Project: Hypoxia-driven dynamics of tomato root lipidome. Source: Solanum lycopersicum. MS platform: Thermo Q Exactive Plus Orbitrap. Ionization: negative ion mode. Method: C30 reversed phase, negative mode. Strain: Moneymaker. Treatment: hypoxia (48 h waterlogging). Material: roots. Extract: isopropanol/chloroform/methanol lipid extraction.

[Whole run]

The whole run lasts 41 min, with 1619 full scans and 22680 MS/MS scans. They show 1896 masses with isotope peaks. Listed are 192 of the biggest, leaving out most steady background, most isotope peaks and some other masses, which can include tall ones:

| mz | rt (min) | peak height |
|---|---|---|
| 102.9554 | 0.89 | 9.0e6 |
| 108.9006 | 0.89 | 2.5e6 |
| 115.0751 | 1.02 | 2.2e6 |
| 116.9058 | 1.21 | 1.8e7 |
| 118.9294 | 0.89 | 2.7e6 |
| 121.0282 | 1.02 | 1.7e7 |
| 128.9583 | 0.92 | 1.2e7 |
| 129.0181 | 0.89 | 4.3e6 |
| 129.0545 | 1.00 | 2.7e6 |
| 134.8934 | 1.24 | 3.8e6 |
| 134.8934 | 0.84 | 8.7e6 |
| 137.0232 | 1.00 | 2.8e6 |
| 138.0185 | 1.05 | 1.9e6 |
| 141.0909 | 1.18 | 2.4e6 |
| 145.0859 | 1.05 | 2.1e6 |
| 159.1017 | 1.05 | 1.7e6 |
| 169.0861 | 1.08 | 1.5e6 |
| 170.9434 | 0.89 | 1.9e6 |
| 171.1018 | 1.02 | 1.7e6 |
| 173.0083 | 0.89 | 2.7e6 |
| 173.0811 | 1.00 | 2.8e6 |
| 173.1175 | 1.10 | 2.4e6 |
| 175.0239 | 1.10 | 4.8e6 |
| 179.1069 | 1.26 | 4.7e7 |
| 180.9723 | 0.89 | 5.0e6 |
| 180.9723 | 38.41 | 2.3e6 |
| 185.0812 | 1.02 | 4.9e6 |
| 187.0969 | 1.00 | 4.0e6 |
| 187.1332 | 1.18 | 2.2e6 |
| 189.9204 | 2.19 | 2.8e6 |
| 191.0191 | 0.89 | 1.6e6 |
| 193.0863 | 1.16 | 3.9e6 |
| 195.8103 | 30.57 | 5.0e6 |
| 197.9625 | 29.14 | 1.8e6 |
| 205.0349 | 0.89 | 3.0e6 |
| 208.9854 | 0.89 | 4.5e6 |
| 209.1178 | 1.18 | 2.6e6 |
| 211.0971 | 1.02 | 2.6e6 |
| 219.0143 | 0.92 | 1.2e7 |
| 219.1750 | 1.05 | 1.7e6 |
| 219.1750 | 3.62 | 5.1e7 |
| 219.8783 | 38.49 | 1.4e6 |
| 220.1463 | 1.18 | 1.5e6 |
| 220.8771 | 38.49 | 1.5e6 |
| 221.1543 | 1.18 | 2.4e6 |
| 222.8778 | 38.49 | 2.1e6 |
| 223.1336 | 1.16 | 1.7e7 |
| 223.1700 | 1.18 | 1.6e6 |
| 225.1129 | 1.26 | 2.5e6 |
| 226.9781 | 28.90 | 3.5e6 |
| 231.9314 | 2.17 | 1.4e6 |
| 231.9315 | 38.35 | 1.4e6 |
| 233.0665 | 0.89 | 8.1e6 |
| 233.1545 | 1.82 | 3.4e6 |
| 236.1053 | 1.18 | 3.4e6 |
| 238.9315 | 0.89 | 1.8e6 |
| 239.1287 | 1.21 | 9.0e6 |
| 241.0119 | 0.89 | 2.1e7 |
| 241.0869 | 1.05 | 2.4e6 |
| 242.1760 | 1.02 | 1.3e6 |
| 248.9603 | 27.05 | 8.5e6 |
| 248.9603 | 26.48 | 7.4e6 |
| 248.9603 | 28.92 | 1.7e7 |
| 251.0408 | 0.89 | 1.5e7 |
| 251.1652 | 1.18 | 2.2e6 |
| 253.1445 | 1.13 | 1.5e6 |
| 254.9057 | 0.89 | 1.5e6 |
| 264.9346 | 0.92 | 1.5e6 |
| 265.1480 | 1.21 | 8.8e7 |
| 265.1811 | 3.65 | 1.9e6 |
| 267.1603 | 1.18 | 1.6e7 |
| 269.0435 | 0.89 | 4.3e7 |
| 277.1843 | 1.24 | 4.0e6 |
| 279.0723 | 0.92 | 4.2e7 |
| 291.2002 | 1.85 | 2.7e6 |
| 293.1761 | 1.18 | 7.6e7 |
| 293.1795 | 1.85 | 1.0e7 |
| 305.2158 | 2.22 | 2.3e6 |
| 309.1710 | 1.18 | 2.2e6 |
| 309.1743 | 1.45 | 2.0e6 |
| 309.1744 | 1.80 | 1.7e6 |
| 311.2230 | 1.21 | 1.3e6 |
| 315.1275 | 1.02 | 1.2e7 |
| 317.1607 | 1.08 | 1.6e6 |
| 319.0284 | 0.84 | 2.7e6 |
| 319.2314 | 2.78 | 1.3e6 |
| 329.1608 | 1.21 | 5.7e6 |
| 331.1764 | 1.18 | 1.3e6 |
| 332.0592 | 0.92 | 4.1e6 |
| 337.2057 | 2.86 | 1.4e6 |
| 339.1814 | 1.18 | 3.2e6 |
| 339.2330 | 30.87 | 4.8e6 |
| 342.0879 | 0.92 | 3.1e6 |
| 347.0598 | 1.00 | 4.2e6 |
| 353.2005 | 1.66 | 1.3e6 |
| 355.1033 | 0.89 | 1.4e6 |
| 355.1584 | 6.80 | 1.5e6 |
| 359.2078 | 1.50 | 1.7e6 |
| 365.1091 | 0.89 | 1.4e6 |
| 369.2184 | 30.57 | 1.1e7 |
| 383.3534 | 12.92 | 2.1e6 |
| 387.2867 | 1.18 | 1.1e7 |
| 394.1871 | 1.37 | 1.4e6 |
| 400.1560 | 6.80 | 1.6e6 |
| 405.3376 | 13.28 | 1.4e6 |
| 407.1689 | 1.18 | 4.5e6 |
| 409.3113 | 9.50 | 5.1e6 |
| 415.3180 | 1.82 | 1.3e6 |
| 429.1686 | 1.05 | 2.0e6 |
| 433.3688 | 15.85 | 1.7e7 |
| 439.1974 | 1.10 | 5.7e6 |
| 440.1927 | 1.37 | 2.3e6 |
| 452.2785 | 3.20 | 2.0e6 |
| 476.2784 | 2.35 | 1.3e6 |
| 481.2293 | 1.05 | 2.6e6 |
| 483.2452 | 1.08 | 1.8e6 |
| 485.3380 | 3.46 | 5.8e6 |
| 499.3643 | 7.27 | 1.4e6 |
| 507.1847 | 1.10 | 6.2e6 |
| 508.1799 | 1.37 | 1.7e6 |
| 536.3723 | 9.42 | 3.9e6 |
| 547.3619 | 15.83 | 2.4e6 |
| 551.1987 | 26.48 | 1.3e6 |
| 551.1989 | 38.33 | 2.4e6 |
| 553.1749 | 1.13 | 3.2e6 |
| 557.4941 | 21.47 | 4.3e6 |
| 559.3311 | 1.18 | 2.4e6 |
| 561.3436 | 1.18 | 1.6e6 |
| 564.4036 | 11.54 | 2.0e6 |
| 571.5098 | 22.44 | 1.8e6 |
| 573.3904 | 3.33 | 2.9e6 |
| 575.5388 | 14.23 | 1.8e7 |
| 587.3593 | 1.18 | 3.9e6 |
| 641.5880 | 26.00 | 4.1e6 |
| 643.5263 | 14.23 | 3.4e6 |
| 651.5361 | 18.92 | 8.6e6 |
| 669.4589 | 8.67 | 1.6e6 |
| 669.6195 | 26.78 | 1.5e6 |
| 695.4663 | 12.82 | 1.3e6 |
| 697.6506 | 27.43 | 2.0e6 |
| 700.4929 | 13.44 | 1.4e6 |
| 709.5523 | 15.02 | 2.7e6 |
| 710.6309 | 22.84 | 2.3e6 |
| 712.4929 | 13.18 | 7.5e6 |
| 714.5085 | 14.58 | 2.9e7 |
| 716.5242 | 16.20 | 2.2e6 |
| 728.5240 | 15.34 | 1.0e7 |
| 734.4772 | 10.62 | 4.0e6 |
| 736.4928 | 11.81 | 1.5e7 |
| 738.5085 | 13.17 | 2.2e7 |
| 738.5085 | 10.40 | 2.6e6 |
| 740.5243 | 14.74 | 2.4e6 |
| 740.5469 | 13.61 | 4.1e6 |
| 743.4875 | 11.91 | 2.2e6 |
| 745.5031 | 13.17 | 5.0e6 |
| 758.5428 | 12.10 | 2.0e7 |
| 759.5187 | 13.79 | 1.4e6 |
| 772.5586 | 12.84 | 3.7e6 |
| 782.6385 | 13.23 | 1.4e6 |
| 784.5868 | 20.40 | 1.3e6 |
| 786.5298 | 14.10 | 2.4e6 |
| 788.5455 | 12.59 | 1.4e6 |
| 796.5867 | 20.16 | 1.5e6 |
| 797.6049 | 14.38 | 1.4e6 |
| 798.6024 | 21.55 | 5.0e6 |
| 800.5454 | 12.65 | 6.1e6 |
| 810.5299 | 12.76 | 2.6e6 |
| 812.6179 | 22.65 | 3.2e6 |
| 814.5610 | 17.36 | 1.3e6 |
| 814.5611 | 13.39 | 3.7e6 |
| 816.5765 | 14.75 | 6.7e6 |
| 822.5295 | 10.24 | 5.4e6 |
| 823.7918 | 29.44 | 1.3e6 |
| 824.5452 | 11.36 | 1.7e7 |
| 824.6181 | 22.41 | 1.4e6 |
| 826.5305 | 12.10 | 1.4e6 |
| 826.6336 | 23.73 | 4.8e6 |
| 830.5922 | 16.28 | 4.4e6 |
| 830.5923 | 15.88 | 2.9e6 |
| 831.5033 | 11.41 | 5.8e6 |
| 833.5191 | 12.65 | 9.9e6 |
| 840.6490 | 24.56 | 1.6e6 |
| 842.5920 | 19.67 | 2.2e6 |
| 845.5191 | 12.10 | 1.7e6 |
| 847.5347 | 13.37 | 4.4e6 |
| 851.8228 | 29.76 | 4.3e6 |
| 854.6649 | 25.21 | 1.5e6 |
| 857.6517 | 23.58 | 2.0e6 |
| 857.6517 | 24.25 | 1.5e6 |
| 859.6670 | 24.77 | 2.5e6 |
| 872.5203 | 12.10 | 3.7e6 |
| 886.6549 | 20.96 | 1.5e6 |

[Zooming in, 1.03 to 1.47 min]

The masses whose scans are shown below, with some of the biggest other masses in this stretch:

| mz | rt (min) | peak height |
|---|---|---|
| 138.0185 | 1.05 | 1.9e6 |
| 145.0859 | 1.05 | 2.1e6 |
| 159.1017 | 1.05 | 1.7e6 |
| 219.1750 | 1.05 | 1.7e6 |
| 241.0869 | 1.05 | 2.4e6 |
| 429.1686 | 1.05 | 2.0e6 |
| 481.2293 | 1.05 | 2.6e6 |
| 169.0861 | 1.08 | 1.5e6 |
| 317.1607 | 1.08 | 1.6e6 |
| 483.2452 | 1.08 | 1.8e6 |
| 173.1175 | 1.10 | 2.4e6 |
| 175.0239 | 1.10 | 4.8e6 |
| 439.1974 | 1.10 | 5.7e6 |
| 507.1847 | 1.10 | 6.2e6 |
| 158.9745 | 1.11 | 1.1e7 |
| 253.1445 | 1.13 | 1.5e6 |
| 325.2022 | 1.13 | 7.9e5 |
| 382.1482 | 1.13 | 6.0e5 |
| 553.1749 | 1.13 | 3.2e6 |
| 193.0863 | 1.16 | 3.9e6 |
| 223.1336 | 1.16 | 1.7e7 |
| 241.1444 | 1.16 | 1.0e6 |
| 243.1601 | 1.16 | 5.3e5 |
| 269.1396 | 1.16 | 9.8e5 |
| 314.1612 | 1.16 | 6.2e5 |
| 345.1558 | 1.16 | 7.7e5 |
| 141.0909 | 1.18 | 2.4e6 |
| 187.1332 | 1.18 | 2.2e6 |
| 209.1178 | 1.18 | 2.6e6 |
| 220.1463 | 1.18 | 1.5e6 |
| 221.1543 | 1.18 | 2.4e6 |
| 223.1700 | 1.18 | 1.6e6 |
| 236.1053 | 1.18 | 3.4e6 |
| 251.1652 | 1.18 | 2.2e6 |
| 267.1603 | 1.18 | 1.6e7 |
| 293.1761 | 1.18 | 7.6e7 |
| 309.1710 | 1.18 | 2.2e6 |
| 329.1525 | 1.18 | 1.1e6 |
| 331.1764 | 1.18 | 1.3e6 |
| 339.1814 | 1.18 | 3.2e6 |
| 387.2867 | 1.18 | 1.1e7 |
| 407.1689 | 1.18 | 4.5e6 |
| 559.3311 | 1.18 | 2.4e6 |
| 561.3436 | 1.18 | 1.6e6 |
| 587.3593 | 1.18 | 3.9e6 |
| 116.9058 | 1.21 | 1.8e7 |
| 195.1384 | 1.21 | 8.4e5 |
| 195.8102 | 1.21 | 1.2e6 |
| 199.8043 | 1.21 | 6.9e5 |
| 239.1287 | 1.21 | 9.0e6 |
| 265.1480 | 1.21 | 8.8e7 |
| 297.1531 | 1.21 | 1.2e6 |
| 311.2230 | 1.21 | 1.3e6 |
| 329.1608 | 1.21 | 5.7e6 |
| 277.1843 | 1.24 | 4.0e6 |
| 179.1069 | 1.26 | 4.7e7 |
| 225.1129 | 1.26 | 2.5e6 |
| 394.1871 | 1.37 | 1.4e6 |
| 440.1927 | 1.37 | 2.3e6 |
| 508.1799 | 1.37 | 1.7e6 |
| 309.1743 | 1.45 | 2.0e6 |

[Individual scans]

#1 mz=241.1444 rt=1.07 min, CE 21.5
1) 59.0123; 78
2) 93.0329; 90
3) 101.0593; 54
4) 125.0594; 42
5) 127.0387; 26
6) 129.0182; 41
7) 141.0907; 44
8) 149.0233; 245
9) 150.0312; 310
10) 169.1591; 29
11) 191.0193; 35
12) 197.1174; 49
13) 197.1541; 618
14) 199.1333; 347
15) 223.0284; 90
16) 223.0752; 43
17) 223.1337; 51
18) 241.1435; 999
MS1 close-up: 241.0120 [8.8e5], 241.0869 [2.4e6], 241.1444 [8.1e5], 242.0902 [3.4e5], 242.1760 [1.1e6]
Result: Tentative composition C13H21O4-. The spectrum may be mixed.
Peak assignments: m/z 241.1435 precursor | m/z 223.1337 C13H19O3- (loss of H2O) | m/z 199.1333 C11H19O3- (loss of C2H2O) | m/z 197.1541 C12H21O2- (loss of CO2) | m/z 197.1174 C11H17O3- (loss of C2H4O) | m/z 169.1591 C11H21O- (loss of C2O3)

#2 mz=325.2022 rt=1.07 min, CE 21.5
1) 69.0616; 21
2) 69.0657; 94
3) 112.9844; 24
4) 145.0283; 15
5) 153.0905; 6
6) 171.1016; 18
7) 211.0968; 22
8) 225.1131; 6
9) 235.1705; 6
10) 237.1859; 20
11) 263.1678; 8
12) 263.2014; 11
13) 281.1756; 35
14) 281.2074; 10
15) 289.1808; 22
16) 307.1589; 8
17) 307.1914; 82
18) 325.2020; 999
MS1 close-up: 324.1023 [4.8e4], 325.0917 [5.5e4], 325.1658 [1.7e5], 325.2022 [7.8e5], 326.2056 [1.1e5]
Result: Tentative composition C18H29O5-.
Peak assignments: m/z 325.2020 precursor | m/z 307.1914 C18H27O4- (loss of H2O) | m/z 289.1808 C18H25O3- (loss of 2 H2O) | m/z 281.1756 C16H25O4- (loss of C2H4O) | m/z 263.2014 C17H27O2- (loss of CH2O3) | m/z 237.1859 C15H25O2- (loss of C3H4O3) | m/z 235.1705 C15H23O2- (loss of C3H6O3) | m/z 225.1131 C12H17O4- (loss of C6H12O) | m/z 211.0968 C11H15O4- (loss of C7H14O)

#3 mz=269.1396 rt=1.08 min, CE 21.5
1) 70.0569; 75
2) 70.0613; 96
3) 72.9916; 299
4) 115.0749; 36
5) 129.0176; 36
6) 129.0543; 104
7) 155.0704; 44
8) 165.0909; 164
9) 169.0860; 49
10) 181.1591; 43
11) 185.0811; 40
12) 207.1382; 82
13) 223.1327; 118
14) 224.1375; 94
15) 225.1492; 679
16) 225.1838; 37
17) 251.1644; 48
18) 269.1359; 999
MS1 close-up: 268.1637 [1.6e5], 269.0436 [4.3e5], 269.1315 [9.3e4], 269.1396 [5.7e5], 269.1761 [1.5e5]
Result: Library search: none. Formula: undetermined. Precursor loses CO2 to 225.1492. The spectrum may be mixed.

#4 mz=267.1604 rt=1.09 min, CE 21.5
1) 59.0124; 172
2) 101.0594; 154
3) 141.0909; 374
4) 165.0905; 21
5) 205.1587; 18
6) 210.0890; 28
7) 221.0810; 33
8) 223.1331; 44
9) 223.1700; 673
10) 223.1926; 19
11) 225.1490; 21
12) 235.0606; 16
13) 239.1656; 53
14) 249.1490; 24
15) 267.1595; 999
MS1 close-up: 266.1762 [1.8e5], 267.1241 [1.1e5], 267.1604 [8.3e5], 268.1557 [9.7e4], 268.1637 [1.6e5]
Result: Ion formula C15H23O4-; adduct and structure open.

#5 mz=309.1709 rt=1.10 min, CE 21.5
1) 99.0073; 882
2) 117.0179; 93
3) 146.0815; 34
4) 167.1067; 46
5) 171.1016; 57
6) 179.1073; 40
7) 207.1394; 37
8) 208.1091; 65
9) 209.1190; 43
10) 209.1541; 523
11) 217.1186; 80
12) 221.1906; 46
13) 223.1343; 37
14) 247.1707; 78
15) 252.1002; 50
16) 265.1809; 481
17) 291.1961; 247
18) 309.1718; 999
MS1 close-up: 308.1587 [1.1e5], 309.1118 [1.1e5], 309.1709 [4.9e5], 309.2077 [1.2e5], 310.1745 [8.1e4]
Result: Ion formula C17H25O5-; adduct and structure open.

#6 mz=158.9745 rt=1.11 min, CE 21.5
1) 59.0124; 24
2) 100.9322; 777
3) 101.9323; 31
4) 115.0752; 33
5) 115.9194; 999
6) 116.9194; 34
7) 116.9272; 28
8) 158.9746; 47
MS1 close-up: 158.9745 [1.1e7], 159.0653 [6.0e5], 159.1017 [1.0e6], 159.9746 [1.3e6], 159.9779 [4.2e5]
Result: Likely inorganic or metal-containing ion.

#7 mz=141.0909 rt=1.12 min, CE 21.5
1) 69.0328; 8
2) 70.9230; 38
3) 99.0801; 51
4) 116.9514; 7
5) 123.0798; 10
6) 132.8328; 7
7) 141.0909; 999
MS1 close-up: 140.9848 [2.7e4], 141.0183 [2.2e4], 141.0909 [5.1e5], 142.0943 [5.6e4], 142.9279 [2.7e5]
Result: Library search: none. Formula: undetermined. Precursor loses H2O to 123.0798, C2H2O to 99.0801.

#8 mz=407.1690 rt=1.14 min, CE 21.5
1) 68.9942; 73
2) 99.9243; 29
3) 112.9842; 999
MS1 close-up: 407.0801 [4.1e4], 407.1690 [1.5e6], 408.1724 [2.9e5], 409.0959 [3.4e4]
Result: Ion formula C19H26F3O6-; adduct and structure open. Another ion of the same compound would help confirm this.

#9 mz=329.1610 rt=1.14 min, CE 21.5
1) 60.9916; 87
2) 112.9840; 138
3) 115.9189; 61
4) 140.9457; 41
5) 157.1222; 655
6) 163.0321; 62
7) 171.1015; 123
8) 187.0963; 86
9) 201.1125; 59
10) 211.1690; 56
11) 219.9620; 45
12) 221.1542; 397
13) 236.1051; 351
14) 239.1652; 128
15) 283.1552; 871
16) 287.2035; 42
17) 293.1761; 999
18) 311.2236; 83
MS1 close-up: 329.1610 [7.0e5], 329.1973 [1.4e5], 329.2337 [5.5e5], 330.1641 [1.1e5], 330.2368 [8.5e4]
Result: Ion formula C16H25O7-; adduct and structure open. A better scan would help confirm this. The spectrum may be mixed.

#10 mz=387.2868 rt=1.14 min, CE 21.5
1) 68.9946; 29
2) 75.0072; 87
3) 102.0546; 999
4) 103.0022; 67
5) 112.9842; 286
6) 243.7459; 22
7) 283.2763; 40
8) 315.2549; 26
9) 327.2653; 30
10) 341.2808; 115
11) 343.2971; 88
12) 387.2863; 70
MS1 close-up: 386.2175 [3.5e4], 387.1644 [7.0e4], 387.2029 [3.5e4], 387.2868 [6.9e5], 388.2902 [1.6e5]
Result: Tentative composition C20H39N2O5-.

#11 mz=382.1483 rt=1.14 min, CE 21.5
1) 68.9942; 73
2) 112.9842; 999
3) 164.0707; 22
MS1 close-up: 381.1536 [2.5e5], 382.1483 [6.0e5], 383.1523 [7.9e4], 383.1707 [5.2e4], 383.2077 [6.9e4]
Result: Tentative composition C16H25NNaO8-. Another ion of the same compound would help confirm this.

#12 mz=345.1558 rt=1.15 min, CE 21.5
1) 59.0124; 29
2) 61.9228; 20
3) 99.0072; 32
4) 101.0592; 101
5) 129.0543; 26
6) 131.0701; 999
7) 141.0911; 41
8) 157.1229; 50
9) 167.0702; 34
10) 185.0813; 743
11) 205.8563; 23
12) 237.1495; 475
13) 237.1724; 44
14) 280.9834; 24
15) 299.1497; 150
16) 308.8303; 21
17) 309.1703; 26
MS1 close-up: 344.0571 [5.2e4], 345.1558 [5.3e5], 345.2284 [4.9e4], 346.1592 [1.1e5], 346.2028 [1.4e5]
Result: Tentative composition C16H25O8-.
Peak assignments: m/z 299.1497 C15H23O6- (loss of CH2O2) | m/z 237.1495 C14H21O3- (loss of C2H4O5) | m/z 185.0813 C9H13O4- (loss of C7H12O4) | m/z 157.1229 C9H17O2- (loss of C7H8O6) | m/z 141.0911 C8H13O2-

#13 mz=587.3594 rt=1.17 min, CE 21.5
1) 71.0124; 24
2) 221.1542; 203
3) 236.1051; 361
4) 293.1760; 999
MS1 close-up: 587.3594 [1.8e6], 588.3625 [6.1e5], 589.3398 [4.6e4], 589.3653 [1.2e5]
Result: Tentative composition C34H51O8-.
Peak assignments: m/z 293.1760 C17H25O4- | m/z 236.1051 C13H16O4-• | m/z 221.1542 C14H21O2-

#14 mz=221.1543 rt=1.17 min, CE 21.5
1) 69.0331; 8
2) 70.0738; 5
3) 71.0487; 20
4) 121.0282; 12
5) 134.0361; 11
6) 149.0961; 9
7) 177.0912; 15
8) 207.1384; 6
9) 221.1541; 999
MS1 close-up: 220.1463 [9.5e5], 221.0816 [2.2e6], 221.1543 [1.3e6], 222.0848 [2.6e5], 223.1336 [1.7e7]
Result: Elutes with scan 13, whose fragments include this mass, so it may be a piece broken off in the ion source. From this scan alone: Tentative composition C14H21O2-. A better scan would help confirm this. The spectrum may be mixed.

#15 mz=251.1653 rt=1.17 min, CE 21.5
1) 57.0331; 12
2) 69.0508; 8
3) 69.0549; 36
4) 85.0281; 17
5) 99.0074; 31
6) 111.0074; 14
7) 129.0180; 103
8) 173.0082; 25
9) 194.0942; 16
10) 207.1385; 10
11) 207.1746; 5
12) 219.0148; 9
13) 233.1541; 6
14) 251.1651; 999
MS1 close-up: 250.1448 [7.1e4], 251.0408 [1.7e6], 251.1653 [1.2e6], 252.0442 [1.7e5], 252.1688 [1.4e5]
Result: Tentative composition C15H23O3-. The spectrum may be mixed.

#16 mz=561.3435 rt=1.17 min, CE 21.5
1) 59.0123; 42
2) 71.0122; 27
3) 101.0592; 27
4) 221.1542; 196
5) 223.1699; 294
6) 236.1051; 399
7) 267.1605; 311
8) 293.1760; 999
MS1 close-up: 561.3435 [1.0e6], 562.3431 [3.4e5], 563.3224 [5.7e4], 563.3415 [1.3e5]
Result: Tentative composition C32H49O8-.
Peak assignments: m/z 293.1760 C17H25O4- | m/z 267.1605 C15H23O4- | m/z 236.1051 C13H16O4-• | m/z 223.1699 C14H23O2- | m/z 221.1542 C14H21O2-

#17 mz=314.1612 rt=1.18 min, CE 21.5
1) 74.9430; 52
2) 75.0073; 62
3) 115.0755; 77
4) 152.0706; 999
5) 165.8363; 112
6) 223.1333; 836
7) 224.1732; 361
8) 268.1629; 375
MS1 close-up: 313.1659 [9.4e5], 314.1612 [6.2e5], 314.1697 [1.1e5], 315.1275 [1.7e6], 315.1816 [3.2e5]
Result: Ion formula C15H24NO6-; adduct and structure open.

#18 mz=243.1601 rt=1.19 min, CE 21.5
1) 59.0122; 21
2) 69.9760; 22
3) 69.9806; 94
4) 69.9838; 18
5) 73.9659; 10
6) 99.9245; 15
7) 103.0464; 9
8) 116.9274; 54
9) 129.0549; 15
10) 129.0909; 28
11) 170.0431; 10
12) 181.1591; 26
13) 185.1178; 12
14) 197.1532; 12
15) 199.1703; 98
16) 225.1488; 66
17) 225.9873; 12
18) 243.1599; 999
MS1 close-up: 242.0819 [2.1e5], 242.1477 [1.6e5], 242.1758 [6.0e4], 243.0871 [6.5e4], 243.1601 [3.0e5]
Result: Ion formula C13H23O4-; adduct and structure open.

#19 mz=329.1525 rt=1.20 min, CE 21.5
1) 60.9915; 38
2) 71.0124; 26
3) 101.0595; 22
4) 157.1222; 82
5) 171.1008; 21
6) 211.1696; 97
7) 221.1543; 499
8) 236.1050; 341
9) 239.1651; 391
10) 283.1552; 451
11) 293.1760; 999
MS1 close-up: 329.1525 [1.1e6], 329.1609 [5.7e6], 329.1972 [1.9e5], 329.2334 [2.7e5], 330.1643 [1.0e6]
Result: Likely formula C17H26O4 ([M+Cl]-, ion C17H26ClO4-). The spectrum may be mixed.
Peak assignments: m/z 293.1760 C17H25O4- (loss of HCl) | m/z 239.1651 C14H23O3- (loss of C3H3ClO) | m/z 221.1543 C14H21O2- (loss of C3H5ClO2) | m/z 211.1696 C13H23O2- (loss of C4H3ClO2)

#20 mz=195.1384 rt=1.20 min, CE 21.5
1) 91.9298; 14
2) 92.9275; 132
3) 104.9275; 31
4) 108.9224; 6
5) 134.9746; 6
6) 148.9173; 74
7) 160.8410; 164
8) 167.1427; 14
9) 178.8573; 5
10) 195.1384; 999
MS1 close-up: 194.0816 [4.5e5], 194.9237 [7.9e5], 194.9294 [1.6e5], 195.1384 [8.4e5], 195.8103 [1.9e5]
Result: Likely inorganic or metal-containing ion. The spectrum may be mixed.

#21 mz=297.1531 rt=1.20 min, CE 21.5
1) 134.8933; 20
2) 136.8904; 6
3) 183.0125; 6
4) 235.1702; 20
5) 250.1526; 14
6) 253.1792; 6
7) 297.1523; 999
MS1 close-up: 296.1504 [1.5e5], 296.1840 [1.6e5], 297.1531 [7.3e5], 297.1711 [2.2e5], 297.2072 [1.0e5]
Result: Tentative composition C16H25O3S-.

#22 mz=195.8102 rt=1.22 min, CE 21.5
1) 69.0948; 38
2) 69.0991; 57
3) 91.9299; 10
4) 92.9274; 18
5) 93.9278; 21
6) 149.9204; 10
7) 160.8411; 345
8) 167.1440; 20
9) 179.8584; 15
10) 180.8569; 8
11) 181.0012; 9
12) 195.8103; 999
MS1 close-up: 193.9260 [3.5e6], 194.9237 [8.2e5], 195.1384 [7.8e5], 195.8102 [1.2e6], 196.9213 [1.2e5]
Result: Likely inorganic or metal-containing ion.

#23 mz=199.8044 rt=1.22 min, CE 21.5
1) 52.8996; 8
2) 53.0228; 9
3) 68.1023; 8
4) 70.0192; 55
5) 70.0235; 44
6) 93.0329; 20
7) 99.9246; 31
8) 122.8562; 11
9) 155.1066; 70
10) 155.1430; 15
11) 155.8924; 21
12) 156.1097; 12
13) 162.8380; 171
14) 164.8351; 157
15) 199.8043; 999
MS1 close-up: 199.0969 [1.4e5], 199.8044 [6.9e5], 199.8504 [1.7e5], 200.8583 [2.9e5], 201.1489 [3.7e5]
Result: Likely inorganic or metal-containing ion.

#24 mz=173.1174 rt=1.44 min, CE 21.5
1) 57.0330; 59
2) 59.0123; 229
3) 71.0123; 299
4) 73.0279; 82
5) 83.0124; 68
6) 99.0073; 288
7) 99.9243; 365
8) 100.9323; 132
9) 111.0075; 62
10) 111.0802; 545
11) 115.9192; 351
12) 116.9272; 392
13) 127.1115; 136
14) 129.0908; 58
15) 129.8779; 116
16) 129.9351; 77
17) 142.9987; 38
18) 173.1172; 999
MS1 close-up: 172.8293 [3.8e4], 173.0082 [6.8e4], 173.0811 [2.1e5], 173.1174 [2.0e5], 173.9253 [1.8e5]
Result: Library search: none. Formula: undetermined. The spectrum may be mixed.

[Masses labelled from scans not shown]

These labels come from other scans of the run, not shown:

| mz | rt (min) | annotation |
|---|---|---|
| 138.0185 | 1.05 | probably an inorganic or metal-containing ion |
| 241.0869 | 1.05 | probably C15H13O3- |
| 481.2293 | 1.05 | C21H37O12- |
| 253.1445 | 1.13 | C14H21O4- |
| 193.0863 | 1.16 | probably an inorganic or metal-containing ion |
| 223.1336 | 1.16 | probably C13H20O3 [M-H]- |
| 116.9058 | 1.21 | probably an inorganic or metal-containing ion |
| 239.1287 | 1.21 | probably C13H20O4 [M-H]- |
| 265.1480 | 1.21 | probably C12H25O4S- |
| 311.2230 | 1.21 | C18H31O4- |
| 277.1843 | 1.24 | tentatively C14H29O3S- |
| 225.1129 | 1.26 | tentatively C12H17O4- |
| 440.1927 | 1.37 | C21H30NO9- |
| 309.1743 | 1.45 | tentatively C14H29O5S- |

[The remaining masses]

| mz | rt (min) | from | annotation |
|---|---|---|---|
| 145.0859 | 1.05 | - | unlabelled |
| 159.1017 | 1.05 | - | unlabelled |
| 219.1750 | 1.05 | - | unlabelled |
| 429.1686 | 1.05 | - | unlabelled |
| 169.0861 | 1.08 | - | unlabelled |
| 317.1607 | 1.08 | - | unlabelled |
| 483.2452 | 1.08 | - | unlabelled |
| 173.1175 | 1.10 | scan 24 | unlabelled |
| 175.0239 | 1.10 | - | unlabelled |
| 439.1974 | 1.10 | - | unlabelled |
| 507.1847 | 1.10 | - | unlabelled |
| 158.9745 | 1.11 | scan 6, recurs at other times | probably an inorganic or metal-containing ion (perhaps background, or a peak's tail) |
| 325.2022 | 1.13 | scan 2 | tentatively C18H29O5- |
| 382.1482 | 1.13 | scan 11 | tentatively C16H25NNaO8- |
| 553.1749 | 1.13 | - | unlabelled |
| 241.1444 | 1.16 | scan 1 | tentatively C13H21O4- (the spectrum may be mixed) |
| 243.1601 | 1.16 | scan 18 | probably C13H23O4- |
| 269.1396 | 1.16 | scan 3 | unlabelled |
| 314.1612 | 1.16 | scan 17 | probably C15H24NO6- |
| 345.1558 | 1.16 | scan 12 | tentatively C16H25O8- |
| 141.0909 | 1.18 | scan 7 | unlabelled |
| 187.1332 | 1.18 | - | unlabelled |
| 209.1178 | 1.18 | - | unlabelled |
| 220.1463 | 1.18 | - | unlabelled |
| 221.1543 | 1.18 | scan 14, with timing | C14H21O2-, probably an in-source fragment of the molecule that gives 561.3436 (tentatively C32H49O8-) |
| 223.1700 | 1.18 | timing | probably an in-source fragment of the molecule that gives 267.1603 (C15H23O4-) |
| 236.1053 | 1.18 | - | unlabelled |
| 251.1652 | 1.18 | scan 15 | tentatively C15H23O3- (the spectrum may be mixed) |
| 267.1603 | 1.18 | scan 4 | probably C15H23O4- |
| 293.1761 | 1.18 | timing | probably [M-H]- of the molecule that gives 329.1525 (C17H26O4) |
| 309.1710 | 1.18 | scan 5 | probably C17H25O5- |
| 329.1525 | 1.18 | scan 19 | probably C17H26O4 [M+Cl]- (the spectrum may be mixed) |
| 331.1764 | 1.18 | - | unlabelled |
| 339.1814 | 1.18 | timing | probably [M+HCOO]- of the molecule that gives 329.1525 (C17H26O4) |
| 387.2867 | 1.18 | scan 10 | tentatively C20H39N2O5- |
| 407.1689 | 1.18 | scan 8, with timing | probably [M+CF3COO]- of the molecule that gives 329.1525 (C17H26O4) |
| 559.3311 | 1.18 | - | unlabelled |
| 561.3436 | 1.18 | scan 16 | tentatively C32H49O8- |
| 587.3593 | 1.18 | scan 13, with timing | probably [2M-H]- of the molecule that gives 329.1525 (C17H26O4) |
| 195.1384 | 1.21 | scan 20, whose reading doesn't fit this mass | unlabelled |
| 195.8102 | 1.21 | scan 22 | probably an inorganic or metal-containing ion |
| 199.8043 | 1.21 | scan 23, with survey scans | probably an isotope peak of 197.8073 |
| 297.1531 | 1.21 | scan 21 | tentatively C16H25O3S- |
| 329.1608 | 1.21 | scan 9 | probably C16H25O7- (the spectrum may be mixed) |
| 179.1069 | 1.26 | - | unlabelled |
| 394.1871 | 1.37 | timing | probably [M-H]- of the molecule that gives 440.1927 (C20H29NO7) |
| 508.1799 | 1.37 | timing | probably [M+HCOO+HCOONa]- of the molecule that gives 440.1927 (C20H29NO7) |

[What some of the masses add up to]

- At 1.18 min, 5 masses probably come from one molecule, C17H26O4: 329.1525 [M+Cl]-, 293.1761 [M-H]-, 339.1814 [M+HCOO]-, 407.1689 [M+CF3COO]- and 587.3593 [2M-H]-.
- At 1.37 min, 3 masses probably come from one molecule, C20H29NO7: 440.1927 [M+HCOO]-, 394.1871 [M-H]- and 508.1799 [M+HCOO+HCOONa]-.